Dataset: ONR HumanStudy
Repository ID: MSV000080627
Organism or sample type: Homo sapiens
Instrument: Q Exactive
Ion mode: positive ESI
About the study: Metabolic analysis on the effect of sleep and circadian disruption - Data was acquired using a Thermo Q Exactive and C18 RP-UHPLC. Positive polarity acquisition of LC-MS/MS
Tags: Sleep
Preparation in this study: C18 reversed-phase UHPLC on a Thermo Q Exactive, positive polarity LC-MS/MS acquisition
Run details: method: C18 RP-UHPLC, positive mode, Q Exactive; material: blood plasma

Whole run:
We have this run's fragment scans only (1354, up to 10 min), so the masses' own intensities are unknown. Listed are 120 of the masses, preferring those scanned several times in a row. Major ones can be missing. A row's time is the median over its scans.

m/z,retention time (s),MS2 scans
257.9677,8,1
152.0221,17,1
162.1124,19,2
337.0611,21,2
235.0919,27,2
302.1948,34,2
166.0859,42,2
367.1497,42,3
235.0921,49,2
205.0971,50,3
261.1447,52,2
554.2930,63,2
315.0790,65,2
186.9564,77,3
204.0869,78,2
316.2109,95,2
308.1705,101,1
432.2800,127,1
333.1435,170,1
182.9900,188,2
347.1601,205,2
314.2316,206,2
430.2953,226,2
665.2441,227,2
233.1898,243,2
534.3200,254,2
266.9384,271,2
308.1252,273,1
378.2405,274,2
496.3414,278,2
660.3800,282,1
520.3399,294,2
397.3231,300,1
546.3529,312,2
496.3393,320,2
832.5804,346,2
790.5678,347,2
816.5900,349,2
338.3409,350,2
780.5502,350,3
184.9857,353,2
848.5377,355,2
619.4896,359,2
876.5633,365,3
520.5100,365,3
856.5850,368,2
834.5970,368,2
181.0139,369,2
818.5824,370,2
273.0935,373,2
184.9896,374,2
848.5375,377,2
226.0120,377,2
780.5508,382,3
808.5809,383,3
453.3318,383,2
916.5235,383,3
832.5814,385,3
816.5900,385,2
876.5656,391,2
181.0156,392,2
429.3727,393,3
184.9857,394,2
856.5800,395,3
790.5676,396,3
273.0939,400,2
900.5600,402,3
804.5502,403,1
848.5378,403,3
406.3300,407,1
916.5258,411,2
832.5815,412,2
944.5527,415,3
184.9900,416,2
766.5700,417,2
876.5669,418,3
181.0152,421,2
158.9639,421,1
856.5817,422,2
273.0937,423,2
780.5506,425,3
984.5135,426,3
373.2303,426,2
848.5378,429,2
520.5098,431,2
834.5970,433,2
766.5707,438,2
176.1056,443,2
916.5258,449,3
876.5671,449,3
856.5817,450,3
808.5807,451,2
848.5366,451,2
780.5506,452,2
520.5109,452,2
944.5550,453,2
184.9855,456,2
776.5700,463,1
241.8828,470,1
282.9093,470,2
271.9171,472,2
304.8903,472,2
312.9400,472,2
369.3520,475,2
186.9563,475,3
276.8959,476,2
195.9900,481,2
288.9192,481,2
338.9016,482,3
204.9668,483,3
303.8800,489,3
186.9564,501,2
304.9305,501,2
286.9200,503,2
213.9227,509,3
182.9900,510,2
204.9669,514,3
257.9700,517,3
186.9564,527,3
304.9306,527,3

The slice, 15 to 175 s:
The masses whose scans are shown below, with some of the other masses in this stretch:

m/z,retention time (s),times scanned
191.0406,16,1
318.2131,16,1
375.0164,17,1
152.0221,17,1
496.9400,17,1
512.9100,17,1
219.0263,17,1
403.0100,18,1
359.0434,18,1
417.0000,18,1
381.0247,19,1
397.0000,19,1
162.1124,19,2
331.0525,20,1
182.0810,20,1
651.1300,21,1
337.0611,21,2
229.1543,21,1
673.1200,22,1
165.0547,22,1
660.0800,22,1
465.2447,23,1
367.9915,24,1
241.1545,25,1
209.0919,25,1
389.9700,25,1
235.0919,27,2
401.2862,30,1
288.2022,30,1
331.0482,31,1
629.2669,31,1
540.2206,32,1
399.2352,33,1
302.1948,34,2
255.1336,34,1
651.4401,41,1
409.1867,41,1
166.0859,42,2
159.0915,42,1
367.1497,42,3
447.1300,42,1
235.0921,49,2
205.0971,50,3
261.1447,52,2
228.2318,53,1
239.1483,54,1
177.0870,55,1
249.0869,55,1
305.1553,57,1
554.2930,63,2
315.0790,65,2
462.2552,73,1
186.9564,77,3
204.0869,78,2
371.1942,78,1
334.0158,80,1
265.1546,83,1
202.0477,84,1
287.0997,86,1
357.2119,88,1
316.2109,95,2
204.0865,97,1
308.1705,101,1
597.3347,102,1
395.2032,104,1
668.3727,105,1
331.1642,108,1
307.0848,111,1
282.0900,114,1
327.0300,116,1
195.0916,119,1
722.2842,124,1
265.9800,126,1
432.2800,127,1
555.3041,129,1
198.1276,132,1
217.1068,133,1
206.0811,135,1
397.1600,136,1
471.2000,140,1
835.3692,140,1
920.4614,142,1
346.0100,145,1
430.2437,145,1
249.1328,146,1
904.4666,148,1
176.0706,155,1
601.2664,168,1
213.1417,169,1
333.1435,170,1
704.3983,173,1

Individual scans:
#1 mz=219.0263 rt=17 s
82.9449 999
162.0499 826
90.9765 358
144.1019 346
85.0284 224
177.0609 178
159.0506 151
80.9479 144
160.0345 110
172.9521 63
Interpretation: Small ions: 85.0284 C4H5O2+.

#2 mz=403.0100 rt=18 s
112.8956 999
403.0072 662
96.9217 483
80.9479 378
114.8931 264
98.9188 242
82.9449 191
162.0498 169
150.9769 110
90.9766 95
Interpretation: Likely inorganic or metal-containing ion.

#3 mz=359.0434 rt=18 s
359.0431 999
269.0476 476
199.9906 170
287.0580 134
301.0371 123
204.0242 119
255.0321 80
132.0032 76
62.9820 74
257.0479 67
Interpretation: Tentative formulas, best first: C15H11N4O5S+ 0.25.

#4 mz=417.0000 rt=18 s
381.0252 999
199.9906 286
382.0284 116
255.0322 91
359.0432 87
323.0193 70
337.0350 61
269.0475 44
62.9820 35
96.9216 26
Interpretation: Precursor loses HCl to 381.0252. Tentative formulas, best first: C19H15BrClN2O2+ 0.20.

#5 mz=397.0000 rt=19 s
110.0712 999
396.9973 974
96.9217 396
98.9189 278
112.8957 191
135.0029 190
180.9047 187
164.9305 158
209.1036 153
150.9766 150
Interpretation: Likely inorganic or metal-containing ion. A better scan would help confirm this.

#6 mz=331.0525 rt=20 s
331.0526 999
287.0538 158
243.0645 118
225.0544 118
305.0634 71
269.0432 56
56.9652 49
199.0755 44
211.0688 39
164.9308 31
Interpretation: Tentative composition C10H16KN2O8+. This ion alone may not settle the call.

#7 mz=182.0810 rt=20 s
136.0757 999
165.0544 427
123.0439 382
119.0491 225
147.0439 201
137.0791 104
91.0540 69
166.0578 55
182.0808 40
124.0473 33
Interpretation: Neutral formula C9H11NO3 ([M+H]+); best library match Tyrosine, SMILES c1(CC(N)C(=O)O)ccc(O)cc1.
Peak formulas, by exact mass: 91.0540: C7H7+ (C2H5NO3 lost) | 119.0491: C8H7O+ (CH5NO2 lost) | 123.0439: C7H7O2+ (C2H5NO lost) | 136.0757: C8H10NO+ (CH2O2 lost) | 147.0439: C9H7O2+ (H2O + NH3 lost) | 165.0544: C9H9O3+ (NH3 lost) | 182.0808: precursor

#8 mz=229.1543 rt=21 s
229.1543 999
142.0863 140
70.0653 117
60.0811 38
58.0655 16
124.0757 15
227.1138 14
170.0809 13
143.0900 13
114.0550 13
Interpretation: [M]+ of C11H21N2O3; best candidate, uncertain: Tmap, CC(C(=O)N1CCCC1C(=O)[O-])[N+](C)(C)C. Likely class: Carboxylic acids and derivatives.
Peak formulas, by exact mass: 58.0655: C3H8N+ (C8H13NO3 lost) | 60.0811: C3H10N+ (C8H11NO3 lost) | 70.0653: C4H8N+ (C7H13NO3 lost) | 114.0550: C5H8NO2+ (C6H13NO lost) | 124.0757: C7H10NO+ (C4H11NO2 lost) | 142.0863: C7H12NO2+ (C4H9NO lost) | 170.0809: C8H12NO3+ (C3H9N lost) | 229.1543: precursor
Ranked candidates for C11H20N2O3 [M]+: Tmap, CC(C(=O)N1CCCC1C(=O)[O-])[N+](C)(C)C: 70% | none of these: 30%

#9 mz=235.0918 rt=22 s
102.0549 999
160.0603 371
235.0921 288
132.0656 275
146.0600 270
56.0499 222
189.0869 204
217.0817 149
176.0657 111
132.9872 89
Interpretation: [M+H]+ of C8H14N2O6; best candidate, uncertain: Ethylenediaminetriacetic acid, O=C(O)CNCCN(CC(=O)O)CC(=O)O.
Peak formulas, by exact mass: 56.0499: C3H6N+ (C5H9NO6 lost) | 102.0549: C4H8NO2+ (C4H7NO4 lost) | 132.0656: C5H10NO3+ (C3H5NO3 lost) | 132.9872: C2HN2O5+ (C6H14O lost) | 160.0603: C6H10NO4+ (C2H5NO2 lost) | 189.0869: C7H13N2O4+ (CH2O2 lost) | 217.0817: C8H13N2O5+ (H2O lost) | 235.0921: precursor
Ranked candidates for C8H14N2O6 [M+H]+: Ethylenediaminetriacetic acid, O=C(O)CNCCN(CC(=O)O)CC(=O)O: 70% | none of these: 30%

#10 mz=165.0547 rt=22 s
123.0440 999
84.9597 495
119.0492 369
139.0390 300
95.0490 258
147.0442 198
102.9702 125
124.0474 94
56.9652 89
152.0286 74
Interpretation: Appears at about the same time as scan 7, and the two masses fit one molecule, C9H11NO3, as [M+H]+ there and [M+H-NH3]+ here. The ion is then C9H9O3+.
Peak formulas, by exact mass: 95.0490: C6H7O+ (C3H2O2 lost) | 119.0492: C8H7O+ (CH2O2 lost) | 123.0440: C7H7O2+ (C2H2O lost) | 139.0390: C7H7O3+ (C2H2 lost) | 147.0442: C9H7O2+ (H2O lost)

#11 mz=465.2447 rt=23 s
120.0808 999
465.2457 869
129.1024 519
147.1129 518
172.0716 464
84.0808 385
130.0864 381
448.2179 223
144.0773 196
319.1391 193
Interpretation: Likely formula C21H32N6O6 ([M+H]+, ion C21H33N6O6+).
Peak formulas, by exact mass: 84.0808: C5H10N+ | 120.0808: C8H10N+ | 129.1024: C6H13N2O+ | 130.0864: C6H12NO2+ | 144.0773: C5H10N3O2+ | 147.1129: C6H15N2O2+ | 172.0716: C6H10N3O3+ | 319.1391: C15H19N4O4+ (C6H14N2O2 lost) | 448.2179: C21H30N5O6+ (NH3 lost) | 465.2457: precursor
Ranked candidates for C21H32N6O6 [M+H]+: NCCCCC(NC(=O)C(Cc1ccccc1)NC(=O)CNC(=O)C(N)CC(N)=O)C(=O)O (in silico): 21% | none of these: 79%

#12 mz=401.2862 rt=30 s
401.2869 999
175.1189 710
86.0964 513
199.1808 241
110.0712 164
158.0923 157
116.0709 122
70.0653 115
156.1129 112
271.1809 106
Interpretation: Likely isoleucylleucylarginine, CCC(C)C(N)C(=O)NC(CC(C)C)C(=O)NC(CCCN=C(N)N)C(=O)O or a close isomer (C18H36N6O4, [M+H]+). A better scan would help confirm this.
Peak formulas, by exact mass: 70.0653: C4H8N+ | 86.0964: C5H12N+ | 110.0712: C5H8N3+ | 116.0709: C5H10NO2+ | 156.1129: C7H14N3O+ | 158.0923: C6H12N3O2+ | 175.1189: C6H15N4O2+ | 199.1808: C11H23N2O+ | 401.2869: precursor

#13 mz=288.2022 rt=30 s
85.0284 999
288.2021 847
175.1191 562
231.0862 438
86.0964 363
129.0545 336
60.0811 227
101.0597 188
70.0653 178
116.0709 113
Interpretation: Likely formula C12H25N5O3 ([M+H]+, ion C12H26N5O3+). Likely class: Carboxylic acids and derivatives.
Peak formulas, by exact mass: 60.0811: C3H10N+ | 70.0653: C4H8N+ | 85.0284: C4H5O2+ | 86.0964: C5H12N+ | 101.0597: C5H9O2+ (C7H17N5O lost) | 116.0709: C5H10NO2+ (C7H16N4O lost) | 129.0545: C6H9O3+ (C6H17N5 lost) | 175.1191: C6H15N4O2+ (C6H11NO lost) | 288.2021: precursor
Ranked candidates for C12H25N5O3 [M+H]+: isoleucylarginine, CCC(C)C(N)C(=O)NC(CCCN=C(N)N)C(=O)O: 22% | LR dipeptide, CC(C)CC(N)C(=O)NC(CCCN=C(N)N)C(=O)O: 11% | none of these: 67%

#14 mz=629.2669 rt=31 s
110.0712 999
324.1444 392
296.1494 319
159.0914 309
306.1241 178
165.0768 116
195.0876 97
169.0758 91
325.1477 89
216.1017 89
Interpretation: Likely formula C28H36N8O9 ([M+H]+, ion C28H37N8O9+).
Peak formulas, by exact mass: 110.0712: C5H8N3+ | 159.0914: C10H11N2+ | 169.0758: C11H9N2+ | 216.1017: C13H14NO2+
Ranked candidates for C28H36N8O9 [M+H]+: CC(NC(=O)C(CO)NC(=O)C(CCC(=O)O)NC(=O)C(Cc1c[nH]c2ccccc12)NC(=O)C(N)Cc1cnc[nH]1)C(=O)O (in silico): 18% | none of these: 82%

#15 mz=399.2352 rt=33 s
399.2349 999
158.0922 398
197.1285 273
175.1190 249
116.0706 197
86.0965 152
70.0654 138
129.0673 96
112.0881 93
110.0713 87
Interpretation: Formula C17H30N6O5, ion [M+H]+. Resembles Pyroglutamylisoleucylarginine (CCC(C)C(NC(=O)C1CCC(=O)N1)C(=O)NC(CCCN=C(N)N)C(=O)O) but not peak for peak; possibly an isomer.
Peak formulas, by exact mass: 70.0654: C4H8N+ | 86.0965: C5H12N+ | 110.0713: C5H8N3+ | 116.0706: C5H10NO2+ | 158.0922: C6H12N3O2+ | 175.1190: C6H15N4O2+ | 197.1285: C10H17N2O2+ | 399.2349: precursor

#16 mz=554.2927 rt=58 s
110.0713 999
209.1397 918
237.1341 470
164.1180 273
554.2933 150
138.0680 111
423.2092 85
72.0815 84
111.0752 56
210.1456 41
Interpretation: Likely formula C24H39N7O8 ([M+H]+, ion C24H40N7O8+).
Peak formulas, by exact mass: 72.0815: C4H10N+ | 110.0713: C5H8N3+ | 164.1180: C9H14N3+ | 423.2092: C21H31N2O7+ (C3H9N5O lost) | 554.2933: precursor

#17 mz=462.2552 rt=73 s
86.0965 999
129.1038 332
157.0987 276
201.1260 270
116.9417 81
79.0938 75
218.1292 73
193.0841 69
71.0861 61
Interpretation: Small ions: 86.0965 C5H12N+, 71.0861 C5H11+.

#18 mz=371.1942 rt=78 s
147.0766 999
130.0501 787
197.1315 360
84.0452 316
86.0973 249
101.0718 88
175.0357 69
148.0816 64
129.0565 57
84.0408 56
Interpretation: Likely formula C16H26N4O6 ([M+H]+, ion C16H27N4O6+).
Peak formulas, by exact mass: 84.0452: C4H6NO+ | 86.0973: C5H12N+ | 101.0718: C4H9N2O+ | 130.0501: C5H8NO3+ | 147.0766: C5H11N2O3+ | 175.0357: C5H7N2O5+ (C11H20N2O lost)
Ranked candidates for C16H26N4O6 [M+H]+: CC(C)CC(NC(=O)C1CCC(=O)N1)C(=O)NC(CCC(N)=O)C(=O)O (in silico): 7% | CCC(C)C(NC(=O)C1CCC(=O)N1)C(=O)NC(CCC(N)=O)C(=O)O (in silico): 5% | none of these: 88%

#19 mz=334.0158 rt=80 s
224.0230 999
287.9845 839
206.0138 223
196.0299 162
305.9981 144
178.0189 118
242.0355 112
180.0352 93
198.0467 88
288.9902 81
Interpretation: Tentative formulas, best first: C10H12N3O6S2+ 0.63. Top candidate: [M+H]+ of C10H11N3O6S2.

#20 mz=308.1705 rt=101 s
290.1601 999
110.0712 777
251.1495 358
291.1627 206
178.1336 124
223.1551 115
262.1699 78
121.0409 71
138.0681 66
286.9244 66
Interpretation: Likely formula C14H21N5O3 ([M+H]+, ion C14H22N5O3+). Likely class: Carboxylic acids and derivatives.
Peak formulas, by exact mass: 110.0712: C5H8N3+ (C9H14N2O3 lost) | 121.0409: C6H5N2O+ (C8H17N3O2 lost) | 178.1336: C10H16N3+ (C4H6N2O3 lost) | 223.1551: C11H19N4O+ (C3H3NO2 lost) | 251.1495: C12H19N4O2+ (C2H3NO lost) | 290.1601: C14H20N5O2+ (H2O lost)
Ranked candidates for C14H21N5O3 [M+H]+: CC(C)CC1NC(=O)CNC(=O)C(Cc2cnc[nH]2)NC1=O (in silico): 11% | CC(C)CC1NC(=O)C(Cc2cnc[nH]2)NC(=O)CNC1=O (in silico): 9% | none of these: 80%

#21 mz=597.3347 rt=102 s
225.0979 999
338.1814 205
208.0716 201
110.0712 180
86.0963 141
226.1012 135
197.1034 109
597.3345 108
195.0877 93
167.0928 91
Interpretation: Likely formula C26H44N8O8 ([M+H]+, ion C26H45N8O8+). Likely class: Polypeptides.
Peak formulas, by exact mass: 86.0963: C5H12N+ | 110.0712: C5H8N3+ | 167.0928: C7H11N4O+ | 208.0716: C9H10N3O3+ | 597.3345: precursor

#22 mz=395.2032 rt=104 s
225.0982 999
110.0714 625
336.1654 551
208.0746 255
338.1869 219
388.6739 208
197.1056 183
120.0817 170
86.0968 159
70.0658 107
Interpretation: Likely formula C17H26N6O5 ([M+H]+, ion C17H27N6O5+).
Peak formulas, by exact mass: 70.0658: C4H8N+ | 86.0968: C5H12N+ | 110.0714: C5H8N3+ | 120.0817: C8H10N+ | 197.1056: C13H13N2+ (C4H14N4O5 lost) | 208.0746: C14H10NO+ | 225.0982: C9H13N4O3+ (C8H14N2O2 lost) | 336.1654: C15H22N5O4+ (C2H5NO lost)

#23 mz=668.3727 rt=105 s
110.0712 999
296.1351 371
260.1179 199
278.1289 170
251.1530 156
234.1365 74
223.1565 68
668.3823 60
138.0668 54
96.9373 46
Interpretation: Ion formula C29H50N9O9+; adduct and structure open. A better scan would help confirm this.
Peak formulas, by exact mass: 110.0712: C5H8N3+ | 138.0668: C6H8N3O+ | 251.1530: C17H19N2+ | 278.1289: C17H16N3O+

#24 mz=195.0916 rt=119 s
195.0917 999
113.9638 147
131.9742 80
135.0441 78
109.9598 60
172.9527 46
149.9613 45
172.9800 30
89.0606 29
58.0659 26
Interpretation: Small ions: 89.0606 C4H9O2+, 58.0659 C3H8N+.

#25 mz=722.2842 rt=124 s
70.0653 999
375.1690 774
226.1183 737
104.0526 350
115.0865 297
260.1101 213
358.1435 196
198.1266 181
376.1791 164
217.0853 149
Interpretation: Likely formula C28H47N7O11S2 ([M+H]+, ion C28H48N7O11S2+).
Peak formulas, by exact mass: 70.0653: C4H8N+ | 104.0526: C4H10NS+ | 115.0865: C5H11N2O+ | 198.1266: C14H16N+ | 226.1183: C10H16N3O3+

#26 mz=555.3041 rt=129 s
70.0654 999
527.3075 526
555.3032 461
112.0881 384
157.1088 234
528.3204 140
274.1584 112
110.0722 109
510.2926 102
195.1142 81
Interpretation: Likely formula C27H38N8O5 ([M+H]+, ion C27H39N8O5+).
Peak formulas, by exact mass: 70.0654: C4H8N+ | 110.0722: C5H8N3+ | 157.1088: C6H13N4O+ | 195.1142: C10H15N2O2+ | 274.1584: C20H20N+ | 527.3075: C26H39N8O4+ (CO lost) | 555.3032: precursor
Ranked candidates: NC(N)=NCCCC(N)C(=O)N1CCCC1C(=O)N1CCCC1C(=O)NCC(=O)NC(Cc1ccccc1)C(=O)O as [M+H-H2O]+: 6% | N=C(N)NCCCC1NC(=O)C2CCCN2C(=O)C(Cc2ccccc2)NC(=O)CNC(=O)C2CCCN2C1=O as [M+H]+ (in silico): 6% | N=C(N)NCCCC(N)C(=O)N1CCCC1C(=O)N1CCCC1C(=O)NC(Cc1c[nH]c2ccccc12)C(=O)O as [M+H]+ (in silico): 3% | none of these: 85%

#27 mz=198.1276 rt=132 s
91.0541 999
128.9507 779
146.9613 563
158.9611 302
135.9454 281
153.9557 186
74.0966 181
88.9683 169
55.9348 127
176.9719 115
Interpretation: Ion formula C14H16N+; adduct and structure open. Some main peaks are unassigned, so the spectrum may be mixed.

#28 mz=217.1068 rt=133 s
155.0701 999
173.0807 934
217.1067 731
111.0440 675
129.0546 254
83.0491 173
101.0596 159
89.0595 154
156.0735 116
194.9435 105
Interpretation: [M+H]+ of C10H16O5; best candidate, uncertain: Lactone G (AA-DEG), O=C1CCCCC(=O)OCCOCCO1.
Peak formulas, by exact mass: 83.0491: C5H7O+ (C5H10O4 lost) | 89.0595: C4H9O2+ (C6H8O3 lost) | 101.0596: C5H9O2+ (C5H8O3 lost) | 111.0440: C6H7O2+ (C4H10O3 lost) | 129.0546: C6H9O3+ (C4H8O2 lost) | 155.0701: C8H11O3+ (C2H6O2 lost) | 173.0807: C8H13O4+ (C2H4O lost) | 217.1067: precursor
Ranked candidates for C10H16O5 [M+H]+: Lactone G (AA-DEG), O=C1CCCCC(=O)OCCOCCO1: 63% | none of these: 37%

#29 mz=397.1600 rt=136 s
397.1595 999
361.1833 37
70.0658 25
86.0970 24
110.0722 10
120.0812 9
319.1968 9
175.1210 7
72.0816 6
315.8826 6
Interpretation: Precursor loses HCl to 361.1833. Small ions: 120.0812 C8H10N+, 86.0970 C5H12N+, 72.0816 C4H10N+, 70.0658 C4H8N+.

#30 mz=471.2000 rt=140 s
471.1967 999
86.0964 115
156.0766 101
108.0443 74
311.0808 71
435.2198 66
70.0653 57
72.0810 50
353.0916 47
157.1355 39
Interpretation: Small ions: 86.0964 C5H12N+, 72.0810 C4H10N+, 70.0653 C4H8N+.

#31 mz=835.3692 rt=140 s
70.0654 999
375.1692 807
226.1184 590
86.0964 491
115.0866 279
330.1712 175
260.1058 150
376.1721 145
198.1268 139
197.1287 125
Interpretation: Small ions: 115.0866 C5H11N2O+, 86.0964 C5H12N+, 70.0654 C4H8N+.

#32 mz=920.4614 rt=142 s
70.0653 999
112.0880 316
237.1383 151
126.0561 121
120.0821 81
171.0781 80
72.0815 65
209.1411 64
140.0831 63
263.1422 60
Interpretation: Ion formula C44H62N11O11+; adduct and structure open.
Peak formulas, by exact mass: 70.0653: C4H8N+ | 72.0815: C4H10N+ | 120.0821: C8H10N+ | 126.0561: C6H8NO2+ | 237.1383: C16H17N2+ | 263.1422: C19H19O+

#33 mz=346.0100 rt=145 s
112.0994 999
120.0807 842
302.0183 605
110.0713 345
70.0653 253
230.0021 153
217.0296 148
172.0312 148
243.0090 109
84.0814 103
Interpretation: Probably not a sample metabolite as such: iron adduct ion, FeC10H14N2O8+. A better scan would help confirm this.

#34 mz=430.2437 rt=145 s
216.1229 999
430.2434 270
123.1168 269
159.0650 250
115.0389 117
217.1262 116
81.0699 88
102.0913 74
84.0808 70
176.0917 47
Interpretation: Likely COC(=O)CCC(=O)OCCN1C(C)(C)CC(OC(=O)CCC(=O)OC)CC1(C)C (C21H35NO8, [M+H]+).
Peak formulas, by exact mass: 81.0699: C6H9+ | 84.0808: C5H10N+ tetrahydropyridinium (piperidine type) | 102.0913: C5H12NO+ | 115.0389: C5H7O3+ (piece *C(=O)CCC(=O)OC) | 123.1168: C9H15+ | 159.0650: C7H11O4+ (piece *CCOC(=O)CCC(=O)OC) | 176.0917: C7H14NO4+ | 216.1229: C10H18NO4+ | 430.2434: precursor
Ranked candidates for C21H35NO8 [M+H]+: COC(=O)CCC(=O)OCCN1C(C)(C)CC(OC(=O)CCC(=O)OC)CC1(C)C: 78% | none of these: 22%

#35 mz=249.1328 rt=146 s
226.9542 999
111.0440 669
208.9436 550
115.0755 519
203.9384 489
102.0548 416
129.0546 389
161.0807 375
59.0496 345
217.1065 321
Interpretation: Likely formula C11H20O6 ([M+H]+, ion C11H21O6+).
Peak formulas, by exact mass: 59.0496: C3H7O+ (C8H14O5 lost) | 111.0440: C6H7O2+ | 115.0755: C6H11O2+ (C5H10O4 lost) | 129.0546: C6H9O3+ (C5H12O3 lost) | 161.0807: C7H13O4+ (C4H8O2 lost) | 217.1065: C10H17O5+ (CH4O lost)
Ranked candidates for C11H20O6 [M+H]+: 6-O-[2-(2-hydroxyethoxy)ethyl] 1-O-methyl hexanedioate, COC(=O)CCCCC(=O)OCCOCCO (in silico): 7% | O=C(O)CCCCCC(=O)OCCOCCO (in silico): 4% | COCCOC(=O)CCCCC(=O)OCCO (in silico): 3% | none of these: 86%

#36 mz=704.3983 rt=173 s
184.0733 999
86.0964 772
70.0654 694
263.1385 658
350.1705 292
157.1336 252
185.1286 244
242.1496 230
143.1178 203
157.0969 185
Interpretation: Small ions: 86.0964 C5H12N+, 70.0654 C4H8N+.

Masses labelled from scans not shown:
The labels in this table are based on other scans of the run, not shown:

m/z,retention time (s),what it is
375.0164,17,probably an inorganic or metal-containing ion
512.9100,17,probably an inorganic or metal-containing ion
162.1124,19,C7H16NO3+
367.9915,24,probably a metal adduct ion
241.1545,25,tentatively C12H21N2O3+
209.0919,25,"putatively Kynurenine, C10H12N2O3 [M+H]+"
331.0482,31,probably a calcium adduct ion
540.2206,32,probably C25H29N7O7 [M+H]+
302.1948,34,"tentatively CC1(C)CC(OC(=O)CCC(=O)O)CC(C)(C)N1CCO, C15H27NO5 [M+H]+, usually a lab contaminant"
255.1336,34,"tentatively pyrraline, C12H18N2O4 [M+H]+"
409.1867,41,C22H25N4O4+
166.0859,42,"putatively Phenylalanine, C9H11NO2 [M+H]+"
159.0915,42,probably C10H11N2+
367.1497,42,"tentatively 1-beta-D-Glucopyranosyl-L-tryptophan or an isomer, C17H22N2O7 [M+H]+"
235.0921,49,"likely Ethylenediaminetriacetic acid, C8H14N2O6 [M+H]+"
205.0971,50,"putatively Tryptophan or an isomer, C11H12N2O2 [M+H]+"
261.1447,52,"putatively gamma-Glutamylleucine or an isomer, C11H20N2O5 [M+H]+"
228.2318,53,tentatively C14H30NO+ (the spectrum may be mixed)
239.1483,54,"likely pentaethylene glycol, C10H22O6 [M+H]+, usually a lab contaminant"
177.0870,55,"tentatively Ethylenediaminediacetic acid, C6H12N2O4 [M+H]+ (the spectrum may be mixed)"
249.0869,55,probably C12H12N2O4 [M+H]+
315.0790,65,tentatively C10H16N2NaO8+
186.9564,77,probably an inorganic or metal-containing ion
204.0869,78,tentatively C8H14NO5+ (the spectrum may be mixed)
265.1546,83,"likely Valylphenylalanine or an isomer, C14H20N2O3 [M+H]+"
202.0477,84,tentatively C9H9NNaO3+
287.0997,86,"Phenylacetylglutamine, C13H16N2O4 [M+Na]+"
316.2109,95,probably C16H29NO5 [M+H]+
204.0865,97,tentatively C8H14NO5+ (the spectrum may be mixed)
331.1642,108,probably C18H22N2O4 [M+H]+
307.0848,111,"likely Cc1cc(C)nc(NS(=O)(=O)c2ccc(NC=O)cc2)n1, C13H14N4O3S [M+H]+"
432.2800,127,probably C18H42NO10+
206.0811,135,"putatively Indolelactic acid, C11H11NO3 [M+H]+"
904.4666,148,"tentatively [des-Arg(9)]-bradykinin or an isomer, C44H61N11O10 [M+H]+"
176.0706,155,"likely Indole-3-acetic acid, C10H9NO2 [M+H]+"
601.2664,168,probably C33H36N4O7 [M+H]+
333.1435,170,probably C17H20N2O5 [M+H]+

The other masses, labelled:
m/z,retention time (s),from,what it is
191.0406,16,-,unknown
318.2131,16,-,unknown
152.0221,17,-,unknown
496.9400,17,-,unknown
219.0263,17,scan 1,unknown
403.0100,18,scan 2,probably an inorganic or metal-containing ion
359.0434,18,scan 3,unknown
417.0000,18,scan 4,unknown
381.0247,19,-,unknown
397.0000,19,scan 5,probably an inorganic or metal-containing ion
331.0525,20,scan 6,tentatively C10H16KN2O8+
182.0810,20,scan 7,"putatively Tyrosine, C9H11NO3 [M+H]+"
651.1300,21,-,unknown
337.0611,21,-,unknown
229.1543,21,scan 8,"tentatively Tmap, C11H21N2O3 [M]+"
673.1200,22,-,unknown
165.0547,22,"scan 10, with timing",probably [M+H-NH3]+ of the molecule that gives 182.0810 (putatively Tyrosine)
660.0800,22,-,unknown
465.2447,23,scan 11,probably C21H32N6O6 [M+H]+
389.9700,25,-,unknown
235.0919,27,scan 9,"tentatively Ethylenediaminetriacetic acid, C8H14N2O6 [M+H]+"
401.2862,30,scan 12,"likely isoleucylleucylarginine or an isomer, C18H36N6O4 [M+H]+"
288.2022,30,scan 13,probably C12H25N5O3 [M+H]+
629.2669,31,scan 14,probably C28H36N8O9 [M+H]+
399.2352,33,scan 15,"tentatively Pyroglutamylisoleucylarginine or an isomer, C17H30N6O5 [M+H]+"
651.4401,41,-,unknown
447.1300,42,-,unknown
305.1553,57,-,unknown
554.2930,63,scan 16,probably C24H39N7O8 [M+H]+
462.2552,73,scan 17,unknown
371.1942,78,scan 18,probably C16H26N4O6 [M+H]+
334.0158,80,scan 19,unknown
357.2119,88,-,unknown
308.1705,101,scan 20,probably C14H21N5O3 [M+H]+
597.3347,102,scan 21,probably C26H44N8O8 [M+H]+
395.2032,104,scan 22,probably C17H26N6O5 [M+H]+
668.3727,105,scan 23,probably C29H50N9O9+
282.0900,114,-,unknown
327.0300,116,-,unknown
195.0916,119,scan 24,unknown
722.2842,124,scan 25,probably C28H47N7O11S2 [M+H]+
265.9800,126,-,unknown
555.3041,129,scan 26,probably C27H38N8O5 [M+H]+
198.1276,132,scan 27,probably C14H16N+ (the spectrum may be mixed)
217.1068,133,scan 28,"tentatively Lactone G (AA-DEG), C10H16O5 [M+H]+, usually a lab contaminant"
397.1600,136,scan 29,unknown
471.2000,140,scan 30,unknown
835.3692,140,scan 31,unknown
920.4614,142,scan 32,C44H62N11O11+
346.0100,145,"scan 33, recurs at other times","probably an iron adduct ion (perhaps background, or a peak's tail)"
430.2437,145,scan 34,"likely COC(=O)CCC(=O)OCCN1C(C)(C)CC(OC(=O)CCC(=O)OC)CC1(C)C, C21H35NO8 [M+H]+, usually a lab contaminant"
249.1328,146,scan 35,probably C11H20O6 [M+H]+
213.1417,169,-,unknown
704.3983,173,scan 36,unknown

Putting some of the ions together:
- At 20 s, 2 masses probably come from one molecule, putatively Tyrosine (C9H11NO3): 182.0810 [M+H]+ and 165.0547 [M+H-NH3]+.